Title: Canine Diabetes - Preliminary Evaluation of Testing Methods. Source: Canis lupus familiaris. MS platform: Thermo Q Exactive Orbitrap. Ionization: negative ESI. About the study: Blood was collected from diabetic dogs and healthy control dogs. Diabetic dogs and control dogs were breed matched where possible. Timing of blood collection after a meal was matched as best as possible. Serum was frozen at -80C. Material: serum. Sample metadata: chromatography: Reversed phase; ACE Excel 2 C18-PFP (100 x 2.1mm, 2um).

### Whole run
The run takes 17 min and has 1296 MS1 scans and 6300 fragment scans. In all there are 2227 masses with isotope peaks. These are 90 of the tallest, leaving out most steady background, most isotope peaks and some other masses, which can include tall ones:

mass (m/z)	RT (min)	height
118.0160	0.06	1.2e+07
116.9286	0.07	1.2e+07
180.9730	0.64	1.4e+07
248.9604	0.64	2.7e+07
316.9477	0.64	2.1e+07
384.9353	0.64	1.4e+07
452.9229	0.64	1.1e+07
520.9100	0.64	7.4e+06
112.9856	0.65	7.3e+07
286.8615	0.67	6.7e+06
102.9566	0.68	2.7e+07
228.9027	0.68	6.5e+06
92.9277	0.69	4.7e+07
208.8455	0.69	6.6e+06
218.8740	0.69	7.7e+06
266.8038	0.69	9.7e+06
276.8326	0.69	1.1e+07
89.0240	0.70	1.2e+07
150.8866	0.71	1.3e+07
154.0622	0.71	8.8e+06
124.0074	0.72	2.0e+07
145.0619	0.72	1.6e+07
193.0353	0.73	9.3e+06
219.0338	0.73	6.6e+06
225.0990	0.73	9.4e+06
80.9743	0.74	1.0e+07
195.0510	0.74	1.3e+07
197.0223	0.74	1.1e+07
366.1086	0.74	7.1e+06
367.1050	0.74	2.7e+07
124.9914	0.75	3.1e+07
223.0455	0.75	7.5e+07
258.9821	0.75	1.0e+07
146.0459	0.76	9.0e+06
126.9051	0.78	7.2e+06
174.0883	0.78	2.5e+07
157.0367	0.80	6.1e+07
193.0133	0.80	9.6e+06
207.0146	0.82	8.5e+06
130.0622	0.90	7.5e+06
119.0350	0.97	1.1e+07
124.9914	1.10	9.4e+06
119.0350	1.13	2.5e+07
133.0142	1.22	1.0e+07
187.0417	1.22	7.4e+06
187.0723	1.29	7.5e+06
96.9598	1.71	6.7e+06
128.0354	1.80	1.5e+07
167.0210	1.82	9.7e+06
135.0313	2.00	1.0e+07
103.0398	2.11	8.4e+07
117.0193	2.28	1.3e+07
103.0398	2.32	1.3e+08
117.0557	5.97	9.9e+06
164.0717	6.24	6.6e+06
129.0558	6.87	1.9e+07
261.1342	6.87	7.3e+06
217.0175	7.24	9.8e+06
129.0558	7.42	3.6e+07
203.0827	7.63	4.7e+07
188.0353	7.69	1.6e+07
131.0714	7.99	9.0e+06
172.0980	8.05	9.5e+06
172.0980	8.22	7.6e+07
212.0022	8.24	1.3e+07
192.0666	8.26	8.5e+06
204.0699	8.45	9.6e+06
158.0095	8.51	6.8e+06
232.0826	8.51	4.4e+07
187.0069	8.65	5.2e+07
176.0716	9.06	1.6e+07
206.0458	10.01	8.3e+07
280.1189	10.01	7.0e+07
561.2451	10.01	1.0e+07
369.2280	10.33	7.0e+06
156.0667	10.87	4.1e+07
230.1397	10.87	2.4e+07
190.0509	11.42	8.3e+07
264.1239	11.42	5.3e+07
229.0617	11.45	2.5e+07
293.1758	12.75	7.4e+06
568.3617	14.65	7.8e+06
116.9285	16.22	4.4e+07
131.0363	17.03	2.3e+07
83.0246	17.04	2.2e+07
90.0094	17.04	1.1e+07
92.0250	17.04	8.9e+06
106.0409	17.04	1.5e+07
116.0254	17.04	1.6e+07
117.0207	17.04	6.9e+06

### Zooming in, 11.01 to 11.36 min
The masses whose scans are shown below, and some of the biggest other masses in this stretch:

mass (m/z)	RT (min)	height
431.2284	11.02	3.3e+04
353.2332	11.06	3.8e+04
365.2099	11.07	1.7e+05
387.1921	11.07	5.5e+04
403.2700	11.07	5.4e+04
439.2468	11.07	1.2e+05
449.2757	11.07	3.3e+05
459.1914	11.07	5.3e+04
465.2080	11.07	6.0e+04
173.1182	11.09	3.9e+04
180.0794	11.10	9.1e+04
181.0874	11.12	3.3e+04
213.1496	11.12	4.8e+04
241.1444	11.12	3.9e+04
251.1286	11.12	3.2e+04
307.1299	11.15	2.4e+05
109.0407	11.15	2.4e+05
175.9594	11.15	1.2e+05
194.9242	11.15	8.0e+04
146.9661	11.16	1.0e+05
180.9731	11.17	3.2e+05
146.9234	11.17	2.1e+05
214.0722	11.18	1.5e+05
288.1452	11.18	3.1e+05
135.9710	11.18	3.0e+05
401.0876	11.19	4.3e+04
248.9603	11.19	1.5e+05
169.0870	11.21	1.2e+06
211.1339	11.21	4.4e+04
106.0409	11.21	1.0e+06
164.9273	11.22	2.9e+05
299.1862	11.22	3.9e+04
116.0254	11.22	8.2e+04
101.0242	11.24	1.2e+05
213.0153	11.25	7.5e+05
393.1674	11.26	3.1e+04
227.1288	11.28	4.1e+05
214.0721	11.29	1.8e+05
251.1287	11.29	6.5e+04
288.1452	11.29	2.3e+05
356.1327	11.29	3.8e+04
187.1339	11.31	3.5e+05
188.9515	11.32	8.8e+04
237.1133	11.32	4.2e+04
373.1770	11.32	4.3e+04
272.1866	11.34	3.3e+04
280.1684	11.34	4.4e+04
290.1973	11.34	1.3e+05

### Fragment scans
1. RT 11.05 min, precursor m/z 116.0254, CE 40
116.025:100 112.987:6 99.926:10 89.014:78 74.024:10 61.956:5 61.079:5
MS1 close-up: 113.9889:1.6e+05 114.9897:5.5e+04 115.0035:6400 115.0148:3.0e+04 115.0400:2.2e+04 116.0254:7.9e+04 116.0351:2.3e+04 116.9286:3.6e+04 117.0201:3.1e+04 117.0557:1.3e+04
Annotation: Likely formula C6H3N3 ([M-H]-, ion C6H2N3-). Confidence 0.97.
Chance of each structure for C6H3N3 [M-H]-:
prop-1-ene-1,1,3-tricarbonitrile, N#CCC=C(C#N)C#N: 10%
1H-pyrrole-3,4-dicarbonitrile, N#Cc1c[nH]cc1C#N: 4%
1H-pyrrole-2,3-dicarbonitrile, N#Cc1cc[nH]c1C#N: 3%
something else: 83%

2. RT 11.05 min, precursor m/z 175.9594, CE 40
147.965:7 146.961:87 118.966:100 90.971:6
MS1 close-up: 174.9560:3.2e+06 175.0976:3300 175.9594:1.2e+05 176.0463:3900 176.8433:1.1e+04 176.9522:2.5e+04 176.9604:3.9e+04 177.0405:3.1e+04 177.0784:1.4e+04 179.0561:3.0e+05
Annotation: Reads as inorganic or metal-containing ion. Confidence 0.80.

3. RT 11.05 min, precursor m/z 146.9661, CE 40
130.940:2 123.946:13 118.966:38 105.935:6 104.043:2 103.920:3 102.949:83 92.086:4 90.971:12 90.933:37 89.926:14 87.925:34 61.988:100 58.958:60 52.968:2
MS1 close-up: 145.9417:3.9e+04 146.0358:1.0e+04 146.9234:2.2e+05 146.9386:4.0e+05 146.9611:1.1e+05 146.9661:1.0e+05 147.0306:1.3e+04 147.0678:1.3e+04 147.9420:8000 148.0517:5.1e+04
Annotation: Reads as inorganic or metal-containing ion. Confidence 0.80. The spectrum may be mixed.

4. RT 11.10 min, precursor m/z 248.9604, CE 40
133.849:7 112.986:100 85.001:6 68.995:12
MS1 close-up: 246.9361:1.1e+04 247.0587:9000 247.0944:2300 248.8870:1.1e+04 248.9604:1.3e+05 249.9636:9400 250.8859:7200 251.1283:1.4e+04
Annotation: Reads as inorganic or metal-containing ion. Confidence 0.65.

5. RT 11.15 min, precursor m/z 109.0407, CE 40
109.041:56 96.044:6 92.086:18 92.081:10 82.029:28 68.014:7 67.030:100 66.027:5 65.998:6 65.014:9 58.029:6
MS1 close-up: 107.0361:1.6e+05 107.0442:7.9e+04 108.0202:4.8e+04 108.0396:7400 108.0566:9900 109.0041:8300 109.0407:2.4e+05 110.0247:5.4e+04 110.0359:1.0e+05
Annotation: Likely formula C5H6N2O ([M-H]-, ion C5H5N2O-). Confidence 0.97.
Chance of each structure for C5H6N2O [M-H]-:
N-[(Z)-2-cyanoethenyl]acetamide, CC(=O)NC=CC#N: 43%
N-(1-cyanoethenyl)acetamide, C=C(C#N)NC(C)=O: 8%
something else: 49%
Annotated peaks:
65.014: C3HN2- loss of C2H4O
65.998: C3NO- loss of C2H5N
67.030: C3H3N2- loss of C2H2O
68.014: C3H2NO- loss of C2H3N
82.029: C4H4NO- loss of HCN
109.041: C5H5N2O- precursor

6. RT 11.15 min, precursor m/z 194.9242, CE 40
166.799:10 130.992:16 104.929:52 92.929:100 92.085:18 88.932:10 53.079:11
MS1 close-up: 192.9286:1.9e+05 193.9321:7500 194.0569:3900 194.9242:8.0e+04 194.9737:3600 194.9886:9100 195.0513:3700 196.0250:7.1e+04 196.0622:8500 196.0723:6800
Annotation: Reads as inorganic or metal-containing ion. Confidence 0.80.

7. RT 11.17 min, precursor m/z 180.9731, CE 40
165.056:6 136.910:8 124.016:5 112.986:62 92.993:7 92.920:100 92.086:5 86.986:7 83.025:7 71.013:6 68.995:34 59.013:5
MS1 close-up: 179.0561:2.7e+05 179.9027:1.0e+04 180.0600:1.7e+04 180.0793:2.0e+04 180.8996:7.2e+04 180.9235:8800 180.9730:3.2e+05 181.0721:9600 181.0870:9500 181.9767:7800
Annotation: Best ion formula, uncertain: C3HF3NaO4-. This ion alone may not settle the call. Some main peaks are unassigned, so the spectrum may be mixed.

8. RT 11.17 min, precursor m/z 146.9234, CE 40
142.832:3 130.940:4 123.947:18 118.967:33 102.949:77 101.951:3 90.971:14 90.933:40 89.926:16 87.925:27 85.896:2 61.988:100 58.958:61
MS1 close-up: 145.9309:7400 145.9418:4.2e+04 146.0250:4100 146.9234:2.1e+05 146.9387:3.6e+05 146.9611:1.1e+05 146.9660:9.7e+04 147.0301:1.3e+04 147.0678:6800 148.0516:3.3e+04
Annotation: Reads as inorganic or metal-containing ion. Confidence 0.80. The spectrum may be mixed.

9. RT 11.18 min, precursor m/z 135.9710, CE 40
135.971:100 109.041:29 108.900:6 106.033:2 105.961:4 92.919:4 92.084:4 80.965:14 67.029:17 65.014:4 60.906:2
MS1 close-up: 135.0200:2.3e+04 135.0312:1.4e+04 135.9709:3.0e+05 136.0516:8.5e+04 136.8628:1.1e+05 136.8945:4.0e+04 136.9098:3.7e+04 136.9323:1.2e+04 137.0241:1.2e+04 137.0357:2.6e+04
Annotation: Likely formula C2H3NO4S ([M-H]-, ion C2H2NO4S-).

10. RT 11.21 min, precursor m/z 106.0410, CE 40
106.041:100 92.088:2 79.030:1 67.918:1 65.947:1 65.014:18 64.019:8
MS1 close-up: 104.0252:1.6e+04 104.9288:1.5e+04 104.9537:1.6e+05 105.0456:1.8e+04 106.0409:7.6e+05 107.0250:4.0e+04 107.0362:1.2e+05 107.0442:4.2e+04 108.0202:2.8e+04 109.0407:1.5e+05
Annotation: Likely formula C5H5N3 ([M-H]-, ion C5H4N3-). Confidence 0.98.
Chance of each structure for C5H5N3 [M-H]-:
2-(1-aminoethylidene)propanedinitrile, CC(N)=C(C#N)C#N: 6%
CC(CC#N)=NC#N (in silico): 5%
something else: 89%
Annotated peaks:
64.019: C4H2N- loss of CH2N2
65.014: C3HN2- loss of C2H3N
79.030: C4H3N2- loss of HCN
106.041: C5H4N3- precursor

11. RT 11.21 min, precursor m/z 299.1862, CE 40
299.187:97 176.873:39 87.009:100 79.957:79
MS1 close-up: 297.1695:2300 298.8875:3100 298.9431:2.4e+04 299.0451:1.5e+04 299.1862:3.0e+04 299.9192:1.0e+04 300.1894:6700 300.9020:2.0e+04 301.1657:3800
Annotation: Best ion formula, uncertain: C16H27O5-. The spectrum may be mixed.

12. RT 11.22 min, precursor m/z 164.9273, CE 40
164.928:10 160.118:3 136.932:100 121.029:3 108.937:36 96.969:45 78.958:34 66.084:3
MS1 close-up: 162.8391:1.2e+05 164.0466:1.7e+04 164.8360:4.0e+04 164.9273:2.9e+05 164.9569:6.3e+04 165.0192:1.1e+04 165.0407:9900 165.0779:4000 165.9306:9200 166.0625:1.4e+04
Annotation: Reads as inorganic or metal-containing ion. Confidence 0.80.

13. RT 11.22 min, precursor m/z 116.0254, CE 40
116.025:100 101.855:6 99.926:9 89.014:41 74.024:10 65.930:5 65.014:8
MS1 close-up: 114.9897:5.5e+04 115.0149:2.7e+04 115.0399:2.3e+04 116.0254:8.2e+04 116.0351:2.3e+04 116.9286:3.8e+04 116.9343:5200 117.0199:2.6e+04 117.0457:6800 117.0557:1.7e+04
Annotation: Likely formula C6H3N3 ([M-H]-, ion C6H2N3-). A better scan would help confirm this. Confidence 0.85.

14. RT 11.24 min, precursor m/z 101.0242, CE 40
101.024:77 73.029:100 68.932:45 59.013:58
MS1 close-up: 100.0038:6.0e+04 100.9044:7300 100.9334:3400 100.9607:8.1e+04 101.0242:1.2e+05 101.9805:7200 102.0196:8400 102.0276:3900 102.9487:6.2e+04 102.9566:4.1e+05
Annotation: Composition C4H5O3-; not identified further. Confidence 0.99.
Annotated peaks:
59.013: C2H3O2- loss of C2H2O
73.029: C3H5O2- loss of CO
101.024: C4H5O3- precursor

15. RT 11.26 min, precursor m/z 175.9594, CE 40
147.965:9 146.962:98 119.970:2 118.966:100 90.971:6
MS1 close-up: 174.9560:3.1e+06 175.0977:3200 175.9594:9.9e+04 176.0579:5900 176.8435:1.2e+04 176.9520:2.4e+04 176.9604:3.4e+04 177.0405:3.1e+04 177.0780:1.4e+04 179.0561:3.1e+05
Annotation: Reads as inorganic or metal-containing ion. Confidence 0.80.

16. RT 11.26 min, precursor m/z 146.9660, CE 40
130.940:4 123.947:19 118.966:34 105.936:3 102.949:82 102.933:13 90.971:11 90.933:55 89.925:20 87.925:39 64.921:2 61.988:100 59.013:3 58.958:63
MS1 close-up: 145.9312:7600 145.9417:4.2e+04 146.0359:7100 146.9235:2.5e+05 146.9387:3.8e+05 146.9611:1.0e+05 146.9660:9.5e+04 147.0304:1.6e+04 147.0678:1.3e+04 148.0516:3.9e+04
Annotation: Reads as inorganic or metal-containing ion. Confidence 0.80. The spectrum may be mixed.

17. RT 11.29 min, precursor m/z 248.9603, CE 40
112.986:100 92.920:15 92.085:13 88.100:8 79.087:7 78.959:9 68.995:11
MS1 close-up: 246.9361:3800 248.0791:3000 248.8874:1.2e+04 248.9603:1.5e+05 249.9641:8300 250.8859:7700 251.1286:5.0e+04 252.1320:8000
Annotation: Reads as inorganic or metal-containing ion. Confidence 0.80.

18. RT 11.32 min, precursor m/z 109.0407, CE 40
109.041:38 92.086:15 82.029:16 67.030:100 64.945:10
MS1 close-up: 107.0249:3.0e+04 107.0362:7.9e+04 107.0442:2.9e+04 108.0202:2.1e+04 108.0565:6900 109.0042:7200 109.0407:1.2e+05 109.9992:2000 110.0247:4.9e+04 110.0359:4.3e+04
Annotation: Likely formula C5H6N2O ([M-H]-, ion C5H5N2O-). Confidence 0.99.
Chance of each structure for C5H6N2O [M-H]-:
N-[(Z)-2-cyanoethenyl]acetamide, CC(=O)NC=CC#N: 43%
N-(1-cyanoethenyl)acetamide, C=C(C#N)NC(C)=O: 8%
something else: 49%
Annotated peaks:
67.030: C3H3N2- loss of C2H2O
82.029: C4H4NO- loss of HCN
109.041: C5H5N2O- precursor

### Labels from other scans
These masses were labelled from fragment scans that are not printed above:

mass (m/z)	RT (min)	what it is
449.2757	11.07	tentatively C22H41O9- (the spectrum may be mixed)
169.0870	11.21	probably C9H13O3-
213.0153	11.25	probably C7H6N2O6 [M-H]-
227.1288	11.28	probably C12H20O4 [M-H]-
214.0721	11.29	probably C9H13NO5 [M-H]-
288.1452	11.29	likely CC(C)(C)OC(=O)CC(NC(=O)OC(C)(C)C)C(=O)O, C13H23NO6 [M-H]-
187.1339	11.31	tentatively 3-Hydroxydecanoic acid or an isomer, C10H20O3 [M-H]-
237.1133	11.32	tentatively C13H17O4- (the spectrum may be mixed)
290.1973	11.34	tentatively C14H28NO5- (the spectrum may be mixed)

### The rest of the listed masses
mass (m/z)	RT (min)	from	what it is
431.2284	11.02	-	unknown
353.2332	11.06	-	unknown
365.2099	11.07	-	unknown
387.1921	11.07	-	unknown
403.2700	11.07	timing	probably [M-H]- of the molecule that gives 449.2757 (tentatively C21H40O7)
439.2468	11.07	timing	probably [M+Cl]- of the molecule that gives 449.2757 (tentatively C21H40O7)
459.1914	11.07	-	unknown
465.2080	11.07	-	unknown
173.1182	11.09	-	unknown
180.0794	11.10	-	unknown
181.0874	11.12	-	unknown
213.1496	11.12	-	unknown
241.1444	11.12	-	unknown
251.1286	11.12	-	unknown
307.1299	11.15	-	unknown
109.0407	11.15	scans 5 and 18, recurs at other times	probably C5H6N2O [M-H]- (perhaps background, or a peak's tail)
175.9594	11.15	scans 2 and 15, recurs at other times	probably an inorganic or metal-containing ion (perhaps background, or a peak's tail)
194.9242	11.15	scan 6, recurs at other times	probably an inorganic or metal-containing ion (perhaps background, or a peak's tail)
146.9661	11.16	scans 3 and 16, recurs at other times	probably an inorganic or metal-containing ion (perhaps background, or a peak's tail)
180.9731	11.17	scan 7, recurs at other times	tentatively C3HF3NaO4- (the spectrum may be mixed) (perhaps background, or a peak's tail)
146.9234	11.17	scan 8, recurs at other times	probably an inorganic or metal-containing ion (perhaps background, or a peak's tail)
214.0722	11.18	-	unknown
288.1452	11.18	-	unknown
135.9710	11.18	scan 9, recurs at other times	probably C2H3NO4S [M-H]- (perhaps background, or a peak's tail)
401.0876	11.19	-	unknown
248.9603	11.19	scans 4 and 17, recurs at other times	probably an inorganic or metal-containing ion (perhaps background, or a peak's tail)
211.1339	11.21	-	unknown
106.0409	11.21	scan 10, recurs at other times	probably C5H5N3 [M-H]- (perhaps background, or a peak's tail)
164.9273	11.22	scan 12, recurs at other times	probably an inorganic or metal-containing ion (perhaps background, or a peak's tail)
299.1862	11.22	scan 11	tentatively C16H27O5- (the spectrum may be mixed)
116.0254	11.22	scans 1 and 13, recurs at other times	probably C6H3N3 [M-H]- (perhaps background, or a peak's tail)
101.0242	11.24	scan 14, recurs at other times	C4H5O3- (perhaps background, or a peak's tail)
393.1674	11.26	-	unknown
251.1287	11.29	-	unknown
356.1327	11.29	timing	probably [M-H+HCOONa]- of the molecule that gives 288.1452 (likely CC(C)(C)OC(=O)CC(NC(=O)OC(C)(C)C)C(=O)O)
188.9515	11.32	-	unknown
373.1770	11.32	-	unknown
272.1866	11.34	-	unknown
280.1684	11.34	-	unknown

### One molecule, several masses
- At 11.07 min, 3 masses probably come from one molecule, C21H40O7: 449.2757 [M+HCOO]-, 403.2700 [M-H]- and 439.2468 [M+Cl]-.
- At 11.29 min, 2 masses probably come from one molecule, likely CC(C)(C)OC(=O)CC(NC(=O)OC(C)(C)C)C(=O)O (C13H23NO6): 288.1452 [M-H]- and 356.1327 [M-H+HCOONa]-.